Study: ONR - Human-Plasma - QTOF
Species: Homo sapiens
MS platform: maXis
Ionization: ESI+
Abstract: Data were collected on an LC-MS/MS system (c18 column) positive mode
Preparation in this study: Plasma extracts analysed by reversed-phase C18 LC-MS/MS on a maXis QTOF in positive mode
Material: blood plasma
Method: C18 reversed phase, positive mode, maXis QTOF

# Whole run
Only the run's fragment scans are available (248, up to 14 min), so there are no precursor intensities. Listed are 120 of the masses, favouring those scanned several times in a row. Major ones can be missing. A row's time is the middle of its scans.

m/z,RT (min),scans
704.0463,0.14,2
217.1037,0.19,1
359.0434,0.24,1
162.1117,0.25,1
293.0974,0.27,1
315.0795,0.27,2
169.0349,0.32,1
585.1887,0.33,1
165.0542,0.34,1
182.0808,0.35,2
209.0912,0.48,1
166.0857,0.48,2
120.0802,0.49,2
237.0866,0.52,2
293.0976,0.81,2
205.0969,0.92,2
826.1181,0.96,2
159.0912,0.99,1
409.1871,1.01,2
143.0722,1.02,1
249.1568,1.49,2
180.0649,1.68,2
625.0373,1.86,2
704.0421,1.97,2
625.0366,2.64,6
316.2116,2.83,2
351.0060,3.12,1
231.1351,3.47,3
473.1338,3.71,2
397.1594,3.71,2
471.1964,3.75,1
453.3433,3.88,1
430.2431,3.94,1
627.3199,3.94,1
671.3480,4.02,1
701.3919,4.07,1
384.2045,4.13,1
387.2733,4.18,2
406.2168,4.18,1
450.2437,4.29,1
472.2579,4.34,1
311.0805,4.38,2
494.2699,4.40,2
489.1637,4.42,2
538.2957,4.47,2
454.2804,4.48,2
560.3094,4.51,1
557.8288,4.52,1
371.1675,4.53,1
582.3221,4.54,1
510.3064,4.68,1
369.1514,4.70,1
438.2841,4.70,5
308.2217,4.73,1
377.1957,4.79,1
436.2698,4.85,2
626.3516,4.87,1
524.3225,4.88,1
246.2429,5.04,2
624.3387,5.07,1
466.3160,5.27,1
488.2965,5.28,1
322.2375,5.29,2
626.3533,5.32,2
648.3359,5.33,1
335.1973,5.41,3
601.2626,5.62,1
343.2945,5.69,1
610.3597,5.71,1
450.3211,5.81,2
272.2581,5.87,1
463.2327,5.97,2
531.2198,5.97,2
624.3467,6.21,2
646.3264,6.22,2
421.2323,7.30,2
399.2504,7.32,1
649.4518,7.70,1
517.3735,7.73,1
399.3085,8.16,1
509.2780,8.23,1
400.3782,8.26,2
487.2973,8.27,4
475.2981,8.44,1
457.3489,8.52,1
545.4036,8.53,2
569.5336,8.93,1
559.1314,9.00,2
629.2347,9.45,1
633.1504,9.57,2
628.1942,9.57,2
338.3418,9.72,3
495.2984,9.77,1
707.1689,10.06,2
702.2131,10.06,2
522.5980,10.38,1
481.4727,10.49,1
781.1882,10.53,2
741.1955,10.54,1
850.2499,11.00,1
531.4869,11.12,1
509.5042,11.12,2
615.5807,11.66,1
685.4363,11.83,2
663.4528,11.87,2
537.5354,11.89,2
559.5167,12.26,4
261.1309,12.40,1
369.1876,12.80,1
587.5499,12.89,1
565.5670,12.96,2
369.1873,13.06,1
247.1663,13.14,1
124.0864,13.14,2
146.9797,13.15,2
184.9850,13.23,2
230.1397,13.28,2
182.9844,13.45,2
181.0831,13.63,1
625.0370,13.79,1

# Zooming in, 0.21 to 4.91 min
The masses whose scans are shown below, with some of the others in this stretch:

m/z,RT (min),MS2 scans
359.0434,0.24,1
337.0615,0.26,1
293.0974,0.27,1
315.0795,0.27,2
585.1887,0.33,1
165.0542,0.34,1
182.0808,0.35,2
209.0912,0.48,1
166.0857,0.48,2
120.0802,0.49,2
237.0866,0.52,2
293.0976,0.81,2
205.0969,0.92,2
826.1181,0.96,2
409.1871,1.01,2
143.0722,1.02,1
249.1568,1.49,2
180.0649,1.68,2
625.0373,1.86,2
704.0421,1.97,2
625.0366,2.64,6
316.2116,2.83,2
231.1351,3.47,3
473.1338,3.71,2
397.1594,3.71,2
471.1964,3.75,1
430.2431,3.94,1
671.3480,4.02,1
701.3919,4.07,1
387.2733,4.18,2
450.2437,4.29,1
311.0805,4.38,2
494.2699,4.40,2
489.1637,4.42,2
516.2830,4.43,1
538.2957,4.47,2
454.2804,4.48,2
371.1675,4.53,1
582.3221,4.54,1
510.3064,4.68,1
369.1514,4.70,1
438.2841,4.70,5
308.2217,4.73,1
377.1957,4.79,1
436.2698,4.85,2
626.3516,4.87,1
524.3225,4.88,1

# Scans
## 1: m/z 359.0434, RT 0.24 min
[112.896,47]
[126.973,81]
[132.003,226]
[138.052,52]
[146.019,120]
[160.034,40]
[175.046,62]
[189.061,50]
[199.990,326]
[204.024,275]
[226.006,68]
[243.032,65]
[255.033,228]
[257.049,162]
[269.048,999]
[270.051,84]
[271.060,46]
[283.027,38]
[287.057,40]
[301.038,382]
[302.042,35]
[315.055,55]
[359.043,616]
Tentatively Uric acid, O=c1[nH]c(=O)c2[nH]c(O)nc2[nH]1 (C5H4N4O3, [2M+Na]+). This ion alone may not settle the call.
Peak assignments: 199.990 = C3H3N3NaO6+ loss of C7H5N5 | 269.048 = C8H6N8NaO2+ loss of C2H2O4 | 301.038 = C8H6N8NaO4+ loss of C2H2O2 | 315.055 = C9H8N8NaO4+ loss of CO2 | 359.043 = C10H8N8NaO6+ precursor

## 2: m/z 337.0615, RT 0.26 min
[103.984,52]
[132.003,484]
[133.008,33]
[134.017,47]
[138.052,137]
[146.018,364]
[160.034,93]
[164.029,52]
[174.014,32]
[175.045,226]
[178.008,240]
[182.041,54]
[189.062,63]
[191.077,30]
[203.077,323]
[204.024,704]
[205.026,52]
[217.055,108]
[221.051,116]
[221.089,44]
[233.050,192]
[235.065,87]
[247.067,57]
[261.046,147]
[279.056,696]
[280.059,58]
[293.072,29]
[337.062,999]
Comes out with scan 1, and the two masses fit one molecule, C5H4N4O3, as [2M+Na]+ there and [2M+H]+ here. Going by this scan only: Tentative formulas, best first: C9H13N4O10+ 0.10.

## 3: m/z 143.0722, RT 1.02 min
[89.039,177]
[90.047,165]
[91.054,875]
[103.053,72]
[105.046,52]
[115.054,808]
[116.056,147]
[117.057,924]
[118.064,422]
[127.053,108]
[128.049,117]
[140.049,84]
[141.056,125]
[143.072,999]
Neutral losses: 3 H2O to 89.039. Low-mass fragments fit 128.049 C9H6N+, 127.053 C10H7+, 115.054 C9H7+, 89.039 C7H5+.

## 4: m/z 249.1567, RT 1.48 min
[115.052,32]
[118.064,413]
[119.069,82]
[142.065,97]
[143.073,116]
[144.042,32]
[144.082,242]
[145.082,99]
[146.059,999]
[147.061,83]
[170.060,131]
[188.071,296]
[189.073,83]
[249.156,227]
The ion is C12H22N2NaO2+. This ion alone may not settle the call. Much of the strong signal is not assigned to this ion.

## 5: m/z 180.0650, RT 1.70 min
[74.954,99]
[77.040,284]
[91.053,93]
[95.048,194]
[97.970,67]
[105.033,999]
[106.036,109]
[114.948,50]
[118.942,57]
The ion is C9H10NO3+. This scan alone may not settle the call.
Peak assignments: 91.053 = C7H7+ loss of C2H3NO3 | 105.033 = C7H5O+ loss of C2H5NO2

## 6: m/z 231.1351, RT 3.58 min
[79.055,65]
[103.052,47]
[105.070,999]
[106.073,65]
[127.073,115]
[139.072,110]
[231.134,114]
Likely formula C11H14N6 ([M+H]+, ion C11H15N6+).
Peak assignments: 79.055 = C6H7+ loss of C5H8N6 | 231.134 = C11H15N6+ precursor
Possible structures for C11H14N6 [M+H]+ (probability): 0.50 2-N-[(2-methylphenyl)methyl]-1,3,5-triazine-2,4,6-triamine, Cc1ccccc1CNc1nc(N)nc(N)n1 | 0.04 2-N-[(4-methylphenyl)methyl]-1,3,5-triazine-2,4,6-triamine, Cc1ccc(CNc2nc(N)nc(N)n2)cc1 | 0.46 none of these

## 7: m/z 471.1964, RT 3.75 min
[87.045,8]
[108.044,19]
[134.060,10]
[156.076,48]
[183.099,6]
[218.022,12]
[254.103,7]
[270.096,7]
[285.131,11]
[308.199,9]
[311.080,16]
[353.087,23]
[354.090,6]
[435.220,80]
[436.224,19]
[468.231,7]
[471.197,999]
Neutral losses: HCl to 435.220. Low-mass fragments fit 156.076 C6H10N3O2+, 87.045 C4H7O2+.

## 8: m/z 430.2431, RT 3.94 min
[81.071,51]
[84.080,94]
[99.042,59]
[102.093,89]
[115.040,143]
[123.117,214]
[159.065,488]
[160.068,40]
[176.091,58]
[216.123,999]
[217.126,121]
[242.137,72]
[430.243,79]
[M+H]+ of C21H35NO8, probably COC(=O)CCC(=O)OCCN1C(C)(C)CC(OC(=O)CCC(=O)OC)CC1(C)C. Class: Carboxylic acids and derivatives.
Peak assignments: 84.080 = C5H10N+ tetrahydropyridinium (piperidine type) | 115.040 = C8H5N+• | 123.117 = C9H15+ | 159.065 = C7H11O4+ from *CCOC(=O)CCC(=O)OC | 176.091 = C7H14NO4+ | 216.123 = C10H18NO4+ | 242.137 = C12H20NO4+ loss of C9H16O4 | 430.243 = C21H36NO8+ precursor
Possible structures for C21H35NO8 [M+H]+ (probability): 0.78 COC(=O)CCC(=O)OCCN1C(C)(C)CC(OC(=O)CCC(=O)OC)CC1(C)C | 0.22 none of these

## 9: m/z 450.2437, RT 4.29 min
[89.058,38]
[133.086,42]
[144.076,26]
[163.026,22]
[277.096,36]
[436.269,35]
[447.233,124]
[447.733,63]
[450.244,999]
Low-mass fragments fit 144.076 C5H10N3O2+, 133.086 C6H13O3+. Often a marker: 133.086 (polyethylene glycol unit); isomers are possible.

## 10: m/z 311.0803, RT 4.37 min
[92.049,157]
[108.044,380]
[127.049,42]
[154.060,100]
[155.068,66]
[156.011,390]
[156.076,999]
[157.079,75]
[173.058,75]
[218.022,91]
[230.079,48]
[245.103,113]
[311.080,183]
[M+H]+ of C12H14N4O4S, probably Sulfadimethoxine, COc1cc(NS(=O)(=O)c2ccc(N)cc2)nc(OC)n1. Class: Benzene and substituted derivatives.
Peak assignments: 92.049 = C6H6N+ from *c1ccc(N)cc1 | 108.044 = C6H6NO+ | 127.049 = C5H7N2O2+ loss of C7H8N2O2S | 154.060 = C6H8N3O2+ from *Nc1cc(OC)nc(OC)n1 | 156.011 = C6H6NO2S+ from *S(=O)(=O)c1ccc(N)cc1 | 156.076 = C6H10N3O2+ from *Nc1cc(OC)nc(OC)n1 | 218.022 = C6H8N3O4S+ from *S(=O)(=O)Nc1cc(OC)nc(OC)n1 | 245.103 = C12H13N4O2+ loss of H2O2S | 311.080 = C12H15N4O4S+ precursor
Possible structures for C12H14N4O4S [M+H]+ (probability): 0.79 Sulfadimethoxine, COc1cc(NS(=O)(=O)c2ccc(N)cc2)nc(OC)n1 | 0.09 sulphamoprine, COc1cc(OC)nc(NS(=O)(=O)c2ccc(N)cc2)n1 | 0.05 Sulfadoxine, COc1ncnc(NS(=O)(=O)c2ccc(N)cc2)c1OC | 0.07 none of these

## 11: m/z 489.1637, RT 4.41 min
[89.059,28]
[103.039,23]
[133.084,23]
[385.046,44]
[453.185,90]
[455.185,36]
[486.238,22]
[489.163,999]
Best ion formula, uncertain: C24H31ClNaO7+. This scan alone may not settle the call.
Peak assignments: 103.039 = C4H7O3+ | 453.185 = C24H30NaO7+ loss of HCl | 489.163 = C24H31ClNaO7+ precursor

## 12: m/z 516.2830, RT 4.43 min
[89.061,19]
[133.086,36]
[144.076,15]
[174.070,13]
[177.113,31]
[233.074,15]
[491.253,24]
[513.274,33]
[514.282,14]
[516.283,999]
Best ion formula, uncertain: C22H46NO10S+. This scan alone may not settle the call.

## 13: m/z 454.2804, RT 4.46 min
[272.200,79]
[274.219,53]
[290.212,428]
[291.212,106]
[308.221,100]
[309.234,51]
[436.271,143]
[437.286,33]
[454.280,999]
Neutral losses: H2O to 436.271, C6H10O4 to 308.221, C6H12O6 to 274.219.

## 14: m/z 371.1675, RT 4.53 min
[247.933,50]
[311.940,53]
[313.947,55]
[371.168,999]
Best ion formula, uncertain: C16H28NaO8+. This ion alone may not settle the call.

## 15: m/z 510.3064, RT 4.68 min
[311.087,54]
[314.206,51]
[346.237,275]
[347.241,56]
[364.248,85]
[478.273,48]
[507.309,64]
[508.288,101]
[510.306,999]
Best ion formula, uncertain: C27H44NO8+.
Peak assignments: 346.237 = C21H32NO3+ loss of C6H12O5 | 364.248 = C21H34NO4+ loss of C6H10O4 | 510.306 = C27H44NO8+ precursor

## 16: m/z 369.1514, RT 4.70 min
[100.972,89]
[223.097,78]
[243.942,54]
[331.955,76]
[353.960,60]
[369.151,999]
The ion is C16H26NaO8+. This ion alone may not settle the call.

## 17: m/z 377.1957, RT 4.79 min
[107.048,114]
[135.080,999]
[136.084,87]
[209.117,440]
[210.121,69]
[M+H]+ of C21H28O6, probably Bisphenol A bis(2,3-dihydroxypropyl) ether, CC(C)(c1ccc(OCC(O)CO)cc1)c1ccc(OCC(O)CO)cc1.
Peak assignments: 107.048 = C7H7O+ | 135.080 = C9H11O+ | 209.117 = C12H17O3+ from *C(C)(C)c1ccc(OCC(O)CO)cc1
Possible structures for C21H28O6 [M+H]+ (probability): 0.85 Bisphenol A bis(2,3-dihydroxypropyl) ether, CC(C)(c1ccc(OCC(O)CO)cc1)c1ccc(OCC(O)CO)cc1 | 0.15 none of these

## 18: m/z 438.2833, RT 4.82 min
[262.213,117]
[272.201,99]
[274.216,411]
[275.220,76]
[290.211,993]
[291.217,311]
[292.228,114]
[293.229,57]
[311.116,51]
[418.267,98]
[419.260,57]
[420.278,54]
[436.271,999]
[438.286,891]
Best ion formula, uncertain: C24H40NO6+. This scan alone may not settle the call.
Peak assignments: 272.201 = C18H26NO+ loss of C6H14O5 | 274.216 = C18H28NO+ loss of C6H12O5 | 290.211 = C18H28NO2+ loss of C6H12O4 | 438.286 = C24H40NO6+ precursor

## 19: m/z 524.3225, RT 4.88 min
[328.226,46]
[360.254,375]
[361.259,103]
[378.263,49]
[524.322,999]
Best ion formula, uncertain: C28H46NO8+.
Peak assignments: 328.226 = C21H30NO2+ loss of C7H16O6 | 360.254 = C22H34NO3+ loss of C6H12O5 | 378.263 = C22H36NO4+ loss of C6H10O4 | 524.322 = C28H46NO8+ precursor

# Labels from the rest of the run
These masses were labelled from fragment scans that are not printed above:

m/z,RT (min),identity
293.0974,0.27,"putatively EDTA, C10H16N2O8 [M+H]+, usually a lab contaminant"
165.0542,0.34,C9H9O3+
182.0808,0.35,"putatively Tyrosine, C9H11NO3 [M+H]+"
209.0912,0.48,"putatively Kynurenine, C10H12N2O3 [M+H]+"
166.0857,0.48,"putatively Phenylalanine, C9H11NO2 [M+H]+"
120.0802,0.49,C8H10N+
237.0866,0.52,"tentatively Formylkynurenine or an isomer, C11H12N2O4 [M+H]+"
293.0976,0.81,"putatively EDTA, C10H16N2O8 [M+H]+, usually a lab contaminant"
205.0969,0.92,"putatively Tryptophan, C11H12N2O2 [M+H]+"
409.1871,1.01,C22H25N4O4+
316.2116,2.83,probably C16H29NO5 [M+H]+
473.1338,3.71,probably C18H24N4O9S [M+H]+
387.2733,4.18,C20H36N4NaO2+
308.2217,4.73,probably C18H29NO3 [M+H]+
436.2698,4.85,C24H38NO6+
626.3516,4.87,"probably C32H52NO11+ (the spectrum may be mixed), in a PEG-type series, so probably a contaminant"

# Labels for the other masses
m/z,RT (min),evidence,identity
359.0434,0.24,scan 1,"tentatively Uric acid, C5H4N4O3 [2M+Na]+"
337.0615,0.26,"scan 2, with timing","probably [M+2Na-H]+ of the molecule that gives 293.0974 (putatively EDTA), usually a lab contaminant"
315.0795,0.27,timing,"probably [M+Na]+ of the molecule that gives 293.0974 (putatively EDTA), usually a lab contaminant"
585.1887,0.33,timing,"probably [2M+H]+ of the molecule that gives 293.0974 (putatively EDTA), usually a lab contaminant"
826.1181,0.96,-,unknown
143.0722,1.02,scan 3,unknown
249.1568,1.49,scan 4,probably C12H22N2NaO2+ (the spectrum may be mixed)
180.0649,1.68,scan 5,probably C9H10NO3+
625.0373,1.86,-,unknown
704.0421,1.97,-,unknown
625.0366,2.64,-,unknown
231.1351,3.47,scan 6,probably C11H14N6 [M+H]+
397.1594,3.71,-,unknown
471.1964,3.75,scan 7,unknown
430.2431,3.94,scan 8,"likely COC(=O)CCC(=O)OCCN1C(C)(C)CC(OC(=O)CCC(=O)OC)CC1(C)C, C21H35NO8 [M+H]+, usually a lab contaminant"
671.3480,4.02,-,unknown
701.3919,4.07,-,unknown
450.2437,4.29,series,"probably an ethoxylated polymer, one of a series 44.026 Da apart in neutral mass"
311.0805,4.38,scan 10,"likely Sulfadimethoxine, C12H14N4O4S [M+H]+, often an added standard"
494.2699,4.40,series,"probably an ethoxylated polymer, one of a series 44.026 Da apart in neutral mass"
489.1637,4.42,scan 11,tentatively C24H31ClNaO7+
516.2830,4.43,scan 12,"tentatively C22H46NO10S+, in a PEG-type series, so probably a contaminant"
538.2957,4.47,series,"probably an ethoxylated polymer, one of a series 44.026 Da apart in neutral mass"
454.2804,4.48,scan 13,unknown
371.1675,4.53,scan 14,tentatively C16H28NaO8+
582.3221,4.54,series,"probably an ethoxylated polymer, one of a series 44.026 Da apart in neutral mass"
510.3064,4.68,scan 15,tentatively C27H44NO8+
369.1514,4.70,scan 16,probably C16H26NaO8+
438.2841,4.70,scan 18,tentatively C24H40NO6+
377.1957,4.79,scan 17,"likely Bisphenol A bis(2,3-dihydroxypropyl) ether, C21H28O6 [M+H]+, usually a lab contaminant"
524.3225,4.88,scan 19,tentatively C28H46NO8+

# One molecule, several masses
- At 0.27 min, 4 masses probably come from one molecule, putatively EDTA (C10H16N2O8), usually a lab contaminant: 293.0974 [M+H]+, 315.0795 [M+Na]+, 337.0615 [M+2Na-H]+ and 585.1887 [2M+H]+.